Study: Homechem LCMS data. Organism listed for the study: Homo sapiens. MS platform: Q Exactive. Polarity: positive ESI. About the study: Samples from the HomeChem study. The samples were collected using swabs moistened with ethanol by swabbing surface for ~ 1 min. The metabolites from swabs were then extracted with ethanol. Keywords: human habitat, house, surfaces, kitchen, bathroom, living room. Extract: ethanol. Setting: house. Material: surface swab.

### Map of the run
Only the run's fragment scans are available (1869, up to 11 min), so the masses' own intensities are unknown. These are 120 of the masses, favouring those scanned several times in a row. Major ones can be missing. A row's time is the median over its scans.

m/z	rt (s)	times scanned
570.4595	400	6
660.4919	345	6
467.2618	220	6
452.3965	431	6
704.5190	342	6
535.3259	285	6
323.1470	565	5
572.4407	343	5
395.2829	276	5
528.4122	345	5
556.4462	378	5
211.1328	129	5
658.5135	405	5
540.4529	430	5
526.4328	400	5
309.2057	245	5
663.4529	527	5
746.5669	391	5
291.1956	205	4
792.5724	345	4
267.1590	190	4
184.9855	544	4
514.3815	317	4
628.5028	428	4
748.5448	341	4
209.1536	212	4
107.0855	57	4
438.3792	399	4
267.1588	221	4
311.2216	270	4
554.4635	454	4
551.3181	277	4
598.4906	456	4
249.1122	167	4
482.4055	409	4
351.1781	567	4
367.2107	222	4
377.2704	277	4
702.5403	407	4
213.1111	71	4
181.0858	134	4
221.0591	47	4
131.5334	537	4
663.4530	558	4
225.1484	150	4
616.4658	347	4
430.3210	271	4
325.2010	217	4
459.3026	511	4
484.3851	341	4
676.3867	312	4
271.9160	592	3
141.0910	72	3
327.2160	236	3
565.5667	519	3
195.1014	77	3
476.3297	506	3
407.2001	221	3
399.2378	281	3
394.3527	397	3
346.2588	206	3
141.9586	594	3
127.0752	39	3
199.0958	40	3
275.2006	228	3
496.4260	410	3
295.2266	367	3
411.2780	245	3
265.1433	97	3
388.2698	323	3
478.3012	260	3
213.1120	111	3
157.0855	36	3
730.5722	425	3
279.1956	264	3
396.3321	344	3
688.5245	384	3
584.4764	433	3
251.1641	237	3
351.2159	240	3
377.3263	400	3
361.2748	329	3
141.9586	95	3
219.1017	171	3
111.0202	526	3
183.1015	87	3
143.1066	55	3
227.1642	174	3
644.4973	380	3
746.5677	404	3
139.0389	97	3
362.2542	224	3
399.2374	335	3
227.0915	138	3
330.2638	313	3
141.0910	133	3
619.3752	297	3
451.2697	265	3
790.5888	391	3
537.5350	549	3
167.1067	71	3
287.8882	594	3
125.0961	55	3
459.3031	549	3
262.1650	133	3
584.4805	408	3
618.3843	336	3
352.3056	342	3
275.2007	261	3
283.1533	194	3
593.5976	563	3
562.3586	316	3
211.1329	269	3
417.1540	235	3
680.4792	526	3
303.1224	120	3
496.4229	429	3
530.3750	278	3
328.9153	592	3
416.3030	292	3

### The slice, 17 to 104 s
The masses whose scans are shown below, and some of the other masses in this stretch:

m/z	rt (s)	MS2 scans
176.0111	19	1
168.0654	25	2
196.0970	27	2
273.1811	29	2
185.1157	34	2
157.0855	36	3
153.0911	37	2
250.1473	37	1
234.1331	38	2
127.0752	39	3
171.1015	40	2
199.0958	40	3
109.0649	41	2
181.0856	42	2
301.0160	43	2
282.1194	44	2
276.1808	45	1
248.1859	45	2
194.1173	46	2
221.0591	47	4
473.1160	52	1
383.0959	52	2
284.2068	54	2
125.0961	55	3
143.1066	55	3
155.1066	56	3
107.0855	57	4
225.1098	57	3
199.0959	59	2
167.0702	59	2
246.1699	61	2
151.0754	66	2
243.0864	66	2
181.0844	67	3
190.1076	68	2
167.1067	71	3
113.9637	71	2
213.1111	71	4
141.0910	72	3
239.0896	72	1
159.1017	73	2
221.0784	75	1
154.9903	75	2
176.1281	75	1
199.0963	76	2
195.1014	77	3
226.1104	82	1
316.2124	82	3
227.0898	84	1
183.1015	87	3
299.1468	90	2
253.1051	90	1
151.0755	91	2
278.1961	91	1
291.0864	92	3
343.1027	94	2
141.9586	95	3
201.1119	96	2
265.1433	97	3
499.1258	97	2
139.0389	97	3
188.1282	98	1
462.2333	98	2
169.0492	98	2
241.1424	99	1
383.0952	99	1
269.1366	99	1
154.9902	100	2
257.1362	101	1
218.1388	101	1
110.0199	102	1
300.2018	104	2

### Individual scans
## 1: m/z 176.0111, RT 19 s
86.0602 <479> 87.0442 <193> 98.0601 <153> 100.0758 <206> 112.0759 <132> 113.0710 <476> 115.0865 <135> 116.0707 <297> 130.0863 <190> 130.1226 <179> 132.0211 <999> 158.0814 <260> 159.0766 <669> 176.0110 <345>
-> Losses from the precursor: CO2 to 132.0211. Small ions: 87.0442 C4H7O2+. Formula: undetermined. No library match.

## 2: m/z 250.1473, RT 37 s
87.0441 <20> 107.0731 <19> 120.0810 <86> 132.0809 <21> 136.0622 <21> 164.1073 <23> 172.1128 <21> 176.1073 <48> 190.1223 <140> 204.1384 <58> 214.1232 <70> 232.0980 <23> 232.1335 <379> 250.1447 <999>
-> Small ions: 87.0441 C4H7O2+. Formula: undetermined. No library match.

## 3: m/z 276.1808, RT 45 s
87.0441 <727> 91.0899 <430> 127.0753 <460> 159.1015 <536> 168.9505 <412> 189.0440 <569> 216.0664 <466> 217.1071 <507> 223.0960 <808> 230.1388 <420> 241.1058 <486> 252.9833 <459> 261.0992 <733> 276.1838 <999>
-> The ion is C13H26NO5+. This scan alone may not settle the call.

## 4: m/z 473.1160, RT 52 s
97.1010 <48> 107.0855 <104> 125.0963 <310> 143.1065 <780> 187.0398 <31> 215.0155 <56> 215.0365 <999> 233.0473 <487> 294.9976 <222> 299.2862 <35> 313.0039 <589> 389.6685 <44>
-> Small ions: 143.1065 C8H15O2+, 125.0963 C8H13O+, 107.0855 C8H11+. Formula: undetermined. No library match.

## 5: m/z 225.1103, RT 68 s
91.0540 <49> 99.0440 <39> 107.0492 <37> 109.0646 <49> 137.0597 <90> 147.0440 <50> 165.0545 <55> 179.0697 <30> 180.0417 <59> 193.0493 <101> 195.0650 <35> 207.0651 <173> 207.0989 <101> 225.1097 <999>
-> Ion formula probably C10H18NaO4+. This scan alone may not settle the call.

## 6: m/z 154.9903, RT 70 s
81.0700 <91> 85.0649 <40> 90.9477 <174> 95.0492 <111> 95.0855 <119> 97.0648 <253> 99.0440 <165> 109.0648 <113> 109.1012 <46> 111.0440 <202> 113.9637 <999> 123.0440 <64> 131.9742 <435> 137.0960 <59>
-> Reads as iron adduct ion (FeC4H7N2O+).

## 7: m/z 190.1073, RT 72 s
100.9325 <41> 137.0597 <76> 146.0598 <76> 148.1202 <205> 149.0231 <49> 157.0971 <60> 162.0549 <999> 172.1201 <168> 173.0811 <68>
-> Ion formula probably C8H16NO4+. This scan alone may not settle the call.

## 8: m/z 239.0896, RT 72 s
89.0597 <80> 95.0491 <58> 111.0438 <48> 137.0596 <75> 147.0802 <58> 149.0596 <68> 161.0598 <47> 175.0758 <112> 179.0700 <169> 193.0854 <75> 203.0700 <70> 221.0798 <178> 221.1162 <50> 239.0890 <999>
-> Likely formula C10H16O5 ([M+Na]+, ion C10H16NaO5+).
Annotated peaks:
- 89.0597: C4H9O2+ loss of C6H7NaO3
- 95.0491: C6H7O+ loss of C4H9NaO4
- 111.0438: C6H7O2+ loss of C4H9NaO3
- 137.0596: C8H9O2+
- 147.0802: C10H11O+
- 149.0596: C9H9O2+
- 161.0598: C10H9O2+
- 179.0700: C10H11O3+
- 239.0890: C10H16NaO5+ precursor

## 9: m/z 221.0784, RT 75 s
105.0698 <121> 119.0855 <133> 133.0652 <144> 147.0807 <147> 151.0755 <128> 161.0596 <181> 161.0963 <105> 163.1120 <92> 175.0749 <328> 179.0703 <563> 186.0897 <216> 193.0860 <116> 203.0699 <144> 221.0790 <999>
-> Likely formula C10H14O4 ([M+Na]+, ion C10H14NaO4+).
Annotated peaks:
- 105.0698: C8H9+ loss of C2H5NaO4
- 119.0855: C9H11+ loss of CH3NaO4
- 133.0652: C9H9O+
- 147.0807: C10H11O+
- 151.0755: C9H11O2+ loss of CH3NaO2
- 161.0596: C10H9O2+
- 179.0703: C10H11O3+
- 221.0790: C10H14NaO4+ precursor

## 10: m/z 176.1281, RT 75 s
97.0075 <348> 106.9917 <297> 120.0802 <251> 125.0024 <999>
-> Ion formula probably C8H18NO3+.

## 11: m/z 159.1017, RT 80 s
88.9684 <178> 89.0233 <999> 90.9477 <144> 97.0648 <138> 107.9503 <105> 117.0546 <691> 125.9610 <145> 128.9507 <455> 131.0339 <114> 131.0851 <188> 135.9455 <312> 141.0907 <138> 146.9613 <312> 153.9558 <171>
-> Likely formula C8H14O3 ([M+H]+, ion C8H15O3+).

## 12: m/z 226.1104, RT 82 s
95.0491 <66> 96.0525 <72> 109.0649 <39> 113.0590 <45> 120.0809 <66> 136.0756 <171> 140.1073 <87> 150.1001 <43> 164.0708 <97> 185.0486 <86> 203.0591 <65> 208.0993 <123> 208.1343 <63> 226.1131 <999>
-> Losses from the precursor: H2O to 208.0993. Small ions: 120.0809 C8H10N+. Possible markers: 120.0809 (phenylalanine immonium). Formula: undetermined. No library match.

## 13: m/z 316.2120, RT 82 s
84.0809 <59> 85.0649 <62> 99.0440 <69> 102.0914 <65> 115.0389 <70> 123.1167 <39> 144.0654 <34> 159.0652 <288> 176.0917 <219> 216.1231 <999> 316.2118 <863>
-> Tentatively COC(=O)CCC(=O)OCCN1C(C)(C)CC(O)CC1(C)C (C16H29NO5, [M+H]+).
Structure candidates for C16H29NO5 [M+H]+, most likely first:
- COC(=O)CCC(=O)OCCN1C(C)(C)CC(O)CC1(C)C, p=0.66
- C=C(CC(=O)OC)OOCCN1C(C)(C)CC(O)CC1(C)C, p=0.06
- COC(=O)CCC(=O)OCCN1C(C)(C)CCC(O)C1(C)C, p=0.03
- other, p=0.25
Annotated peaks:
- 84.0809: C5H10N+
- 85.0649: C5H9O+
- 99.0440: C5H7O2+
- 102.0914: C5H12NO+
- 115.0389: C5H7O3+
- 159.0652: C7H11O4+ loss of C9H19NO
- 176.0917: C7H14NO4+ loss of C9H16O
- 216.1231: C10H18NO4+ loss of C6H12O
- 316.2118: C16H30NO5+ precursor

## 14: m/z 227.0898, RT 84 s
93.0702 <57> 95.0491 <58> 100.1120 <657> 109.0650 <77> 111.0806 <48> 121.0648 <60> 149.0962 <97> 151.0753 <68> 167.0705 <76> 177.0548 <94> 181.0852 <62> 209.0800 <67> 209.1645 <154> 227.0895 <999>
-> Losses from the precursor: H2O to 209.0800. Small ions: 167.0705 C9H11O3+, 149.0962 C10H13O+, 121.0648 C8H9O+, 111.0806 C7H11O+, 109.0650 C7H9O+, 95.0491 C6H7O+, 93.0702 C7H9+. Formula: undetermined. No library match.

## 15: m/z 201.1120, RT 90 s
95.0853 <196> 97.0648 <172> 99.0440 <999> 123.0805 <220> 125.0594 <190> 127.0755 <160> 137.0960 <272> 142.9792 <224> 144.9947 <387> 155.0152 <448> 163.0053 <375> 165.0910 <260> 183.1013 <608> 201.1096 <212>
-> Likely formula C10H16O4 ([M+H]+, ion C10H17O4+).
Structure candidates for C10H16O4 [M+H]+, most likely first:
- 6,9-dioxo-decanoic acid, CC(=O)CCC(=O)CCCCC(=O)O, p=0.33
- other, p=0.67
Annotated peaks:
- 95.0853: C7H11+ loss of C3H6O4
- 97.0648: C6H9O+ loss of C4H8O3
- 99.0440: C5H7O2+ loss of C5H10O2
- 123.0805: C8H11O+ loss of C2H6O3
- 125.0594: C7H9O2+ loss of C3H8O2
- 127.0755: C7H11O2+ loss of C3H6O2
- 137.0960: C9H13O+ loss of CH2O2 + H2O
- 165.0910: C10H13O2+ loss of 2 H2O
- 183.1013: C10H15O3+ loss of H2O

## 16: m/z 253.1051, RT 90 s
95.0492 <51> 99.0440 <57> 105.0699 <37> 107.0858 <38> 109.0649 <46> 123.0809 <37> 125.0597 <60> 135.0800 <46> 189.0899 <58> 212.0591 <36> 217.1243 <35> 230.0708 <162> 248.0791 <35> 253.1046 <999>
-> Ion formula probably C11H18NaO5+. Another ion of the same compound would help confirm this.
Annotated peaks:
- 95.0492: C6H7O+ loss of C5H11NaO4
- 99.0440: C5H7O2+ loss of C6H11NaO3
- 105.0699: C8H9+
- 107.0858: C8H11+ loss of C3H7NaO5
- 109.0649: C7H9O+ loss of C4H9NaO4
- 123.0809: C8H11O+ loss of C3H7NaO4
- 125.0597: C7H9O2+ loss of C4H9NaO3
- 135.0800: C9H11O+
- 253.1046: C11H18NaO5+ precursor

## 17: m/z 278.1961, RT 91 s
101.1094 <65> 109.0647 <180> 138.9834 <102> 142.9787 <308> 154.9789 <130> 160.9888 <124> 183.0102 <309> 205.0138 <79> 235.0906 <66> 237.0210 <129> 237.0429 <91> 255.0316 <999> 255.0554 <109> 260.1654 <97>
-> Ion formula probably C13H28NO5+. Another ion of the same compound would help confirm this. Some main peaks are unassigned, so the spectrum may be mixed.

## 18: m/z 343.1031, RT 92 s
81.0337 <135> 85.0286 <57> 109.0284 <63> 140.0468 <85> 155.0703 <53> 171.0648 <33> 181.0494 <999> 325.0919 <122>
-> [M+H-H2O]+ of C15H20O10; a weak lead is COc1cc(C(=O)OCC2OC(O)C(O)C(O)C2O)cc(OC)c1O or something close to it. Class: Tannins.
Annotated peaks:
- 81.0337: C5H5O+
- 85.0286: C4H5O2+
- 109.0284: C6H5O2+
- 155.0703: C8H11O3+ loss of C7H8O6
- 181.0494: C9H9O4+ loss of C6H10O5
- 325.0919: C15H17O8+ loss of H2O

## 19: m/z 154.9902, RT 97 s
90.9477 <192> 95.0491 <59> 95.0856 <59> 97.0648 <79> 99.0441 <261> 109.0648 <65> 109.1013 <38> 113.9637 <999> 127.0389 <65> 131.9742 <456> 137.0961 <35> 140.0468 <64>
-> Reads as iron adduct ion (FeC4H7N2O+).

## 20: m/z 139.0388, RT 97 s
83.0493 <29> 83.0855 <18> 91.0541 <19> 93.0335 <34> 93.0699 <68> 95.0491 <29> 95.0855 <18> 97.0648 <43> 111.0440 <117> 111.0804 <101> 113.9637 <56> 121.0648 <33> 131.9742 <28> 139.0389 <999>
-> The ion is C7H7O3+.

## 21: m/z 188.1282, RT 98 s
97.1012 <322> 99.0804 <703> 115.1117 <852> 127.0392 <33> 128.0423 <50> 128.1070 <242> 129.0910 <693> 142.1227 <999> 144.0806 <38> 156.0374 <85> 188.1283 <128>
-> Tentatively 2-amino-4-oxononanoic acid, CCCCCC(=O)CC(N)C(=O)O (C9H17NO3, [M+H]+). Class: Carboxylic acids and derivatives.
Structure candidates for C9H17NO3 [M+H]+, most likely first:
- 2-amino-4-oxononanoic acid, CCCCCC(=O)CC(N)C(=O)O, p=0.52
- other, p=0.48
Annotated peaks:
- 97.1012: C7H13+ loss of C2H5NO3
- 99.0804: C6H11O+ loss of C3H7NO2
- 115.1117: C7H15O+ loss of C2H3NO2
- 128.1070: C7H14NO+ loss of C2H4O2
- 129.0910: C7H13O2+ loss of C2H5NO
- 142.1227: C8H16NO+ loss of CH2O2
- 188.1283: C9H18NO3+ precursor

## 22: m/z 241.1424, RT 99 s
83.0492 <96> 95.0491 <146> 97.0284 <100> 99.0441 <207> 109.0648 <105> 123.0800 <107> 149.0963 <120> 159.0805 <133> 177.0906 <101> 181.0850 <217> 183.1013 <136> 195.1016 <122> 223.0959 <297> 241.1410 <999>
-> Losses from the precursor: C2H6O to 195.1016. Small ions: 149.0963 C10H13O+, 109.0648 C7H9O+, 99.0441 C5H7O2+, 97.0284 C5H5O2+, 95.0491 C6H7O+, 83.0492 C5H7O+. Formula: undetermined. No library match.

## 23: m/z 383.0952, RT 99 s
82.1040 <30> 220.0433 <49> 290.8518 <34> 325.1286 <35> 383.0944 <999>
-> Ion formula probably C15H20NaO10+. This scan alone may not settle the call.

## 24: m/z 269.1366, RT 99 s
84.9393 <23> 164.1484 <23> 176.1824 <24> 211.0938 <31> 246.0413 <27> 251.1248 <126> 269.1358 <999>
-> Ion formula probably C12H22NaO5+. This scan alone may not settle the call.
Annotated peaks:
- 211.0938: C9H16NaO4+ loss of C3H6O
- 251.1248: C12H20NaO4+ loss of H2O
- 269.1358: C12H22NaO5+ precursor

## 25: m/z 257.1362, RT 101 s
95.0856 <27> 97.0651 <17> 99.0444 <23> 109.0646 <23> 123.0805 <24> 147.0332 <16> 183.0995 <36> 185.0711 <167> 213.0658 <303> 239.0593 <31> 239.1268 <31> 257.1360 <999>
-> Ion formula probably C11H22NaO5+. This scan alone may not settle the call.

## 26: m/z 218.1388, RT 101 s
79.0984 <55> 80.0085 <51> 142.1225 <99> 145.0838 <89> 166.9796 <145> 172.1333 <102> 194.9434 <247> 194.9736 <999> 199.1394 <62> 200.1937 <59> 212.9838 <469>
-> Ion formula probably C10H20NO4+. This scan alone may not settle the call. Some main peaks are unassigned, so the spectrum may be mixed.

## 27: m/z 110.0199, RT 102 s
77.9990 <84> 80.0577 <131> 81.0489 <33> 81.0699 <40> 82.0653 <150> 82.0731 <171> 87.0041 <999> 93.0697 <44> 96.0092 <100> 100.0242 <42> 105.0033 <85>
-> Likely inorganic or metal-containing ion. This scan alone may not settle the call.

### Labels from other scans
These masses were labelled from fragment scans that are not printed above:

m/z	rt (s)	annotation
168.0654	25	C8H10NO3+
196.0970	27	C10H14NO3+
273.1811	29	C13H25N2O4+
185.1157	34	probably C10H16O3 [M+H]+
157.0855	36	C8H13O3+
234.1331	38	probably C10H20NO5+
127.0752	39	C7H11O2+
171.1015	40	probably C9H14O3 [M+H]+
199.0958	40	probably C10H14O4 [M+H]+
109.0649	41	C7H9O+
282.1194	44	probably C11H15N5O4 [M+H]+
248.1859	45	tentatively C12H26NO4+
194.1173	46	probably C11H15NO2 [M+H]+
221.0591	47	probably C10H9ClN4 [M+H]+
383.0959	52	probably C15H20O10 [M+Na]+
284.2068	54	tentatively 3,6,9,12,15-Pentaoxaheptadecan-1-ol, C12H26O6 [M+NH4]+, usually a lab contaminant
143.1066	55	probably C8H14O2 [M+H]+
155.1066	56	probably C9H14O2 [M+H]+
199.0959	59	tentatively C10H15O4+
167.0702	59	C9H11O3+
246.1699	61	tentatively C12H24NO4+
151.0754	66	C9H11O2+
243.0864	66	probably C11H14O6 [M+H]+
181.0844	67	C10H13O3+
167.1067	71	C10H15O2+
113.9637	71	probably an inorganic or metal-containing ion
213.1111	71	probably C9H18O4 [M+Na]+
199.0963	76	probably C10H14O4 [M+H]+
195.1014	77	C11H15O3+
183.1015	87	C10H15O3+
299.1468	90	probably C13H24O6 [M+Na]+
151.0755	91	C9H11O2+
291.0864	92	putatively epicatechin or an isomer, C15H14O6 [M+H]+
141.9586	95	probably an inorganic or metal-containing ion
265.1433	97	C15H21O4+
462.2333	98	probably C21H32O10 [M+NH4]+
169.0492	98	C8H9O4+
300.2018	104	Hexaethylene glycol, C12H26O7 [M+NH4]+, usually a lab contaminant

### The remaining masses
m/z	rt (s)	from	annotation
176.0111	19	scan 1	unknown
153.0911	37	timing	probably [M+H-H2O]+ of the molecule that gives 171.1015 (C9H14O3)
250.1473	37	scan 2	unknown
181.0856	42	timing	probably [M+H-H2O]+ of the molecule that gives 199.0958 (C10H14O4)
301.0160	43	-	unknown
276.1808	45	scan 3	probably C13H26NO5+
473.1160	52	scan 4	unknown
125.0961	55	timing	probably [M+H-H2O]+ of the molecule that gives 143.1066 (C8H14O2)
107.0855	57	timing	probably [M+H-2H2O]+ of the molecule that gives 143.1066 (C8H14O2)
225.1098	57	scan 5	tentatively C10H18NaO4+
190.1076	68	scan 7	tentatively C8H16NO4+
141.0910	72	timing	probably [M+H-H2O]+ of the molecule that gives 159.1017 (C8H14O3)
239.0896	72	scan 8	probably C10H16O5 [M+Na]+
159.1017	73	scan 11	probably C8H14O3 [M+H]+
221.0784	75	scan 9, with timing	probably [M+Na]+ of the molecule that gives 199.0963 (C10H14O4)
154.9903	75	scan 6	probably an iron adduct ion
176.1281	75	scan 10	tentatively C8H18NO3+
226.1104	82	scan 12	unknown
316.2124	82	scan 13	tentatively COC(=O)CCC(=O)OCCN1C(C)(C)CC(O)CC1(C)C, C16H29NO5 [M+H]+, usually a lab contaminant
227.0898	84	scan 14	unknown
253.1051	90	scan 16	tentatively C11H18NaO5+
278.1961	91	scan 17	tentatively C13H28NO5+ (the spectrum may be mixed)
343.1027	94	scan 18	tentatively COc1cc(C(=O)OCC2OC(O)C(O)C(O)C2O)cc(OC)c1O or an isomer, C15H20O10 [M+H-H2O]+
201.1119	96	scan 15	probably C10H16O4 [M+H]+
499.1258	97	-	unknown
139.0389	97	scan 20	probably C7H7O3+
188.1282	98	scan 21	tentatively 2-amino-4-oxononanoic acid, C9H17NO3 [M+H]+
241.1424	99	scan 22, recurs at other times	unknown (perhaps background, or a peak's tail)
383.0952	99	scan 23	tentatively C15H20NaO10+
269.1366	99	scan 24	tentatively C12H22NaO5+
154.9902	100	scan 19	probably an iron adduct ion
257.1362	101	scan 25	tentatively C11H22NaO5+
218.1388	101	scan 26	tentatively C10H20NO4+ (the spectrum may be mixed)
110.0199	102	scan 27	probably an inorganic or metal-containing ion

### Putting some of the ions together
- At 40 s, 2 masses probably come from one molecule, C9H14O3: 171.1015 [M+H]+ and 153.0911 [M+H-H2O]+.
- At 40 s, 2 masses probably come from one molecule, C10H14O4: 199.0958 [M+H]+ and 181.0856 [M+H-H2O]+.
- At 55 s, 3 masses probably come from one molecule, C8H14O2: 143.1066 [M+H]+, 125.0961 [M+H-H2O]+ and 107.0855 [M+H-2H2O]+.
- At 73 s, 2 masses probably come from one molecule, C8H14O3: 159.1017 [M+H]+ and 141.0910 [M+H-H2O]+.
- At 76 s, 2 masses probably come from one molecule, C10H14O4: 199.0963 [M+H]+ and 221.0784 [M+Na]+.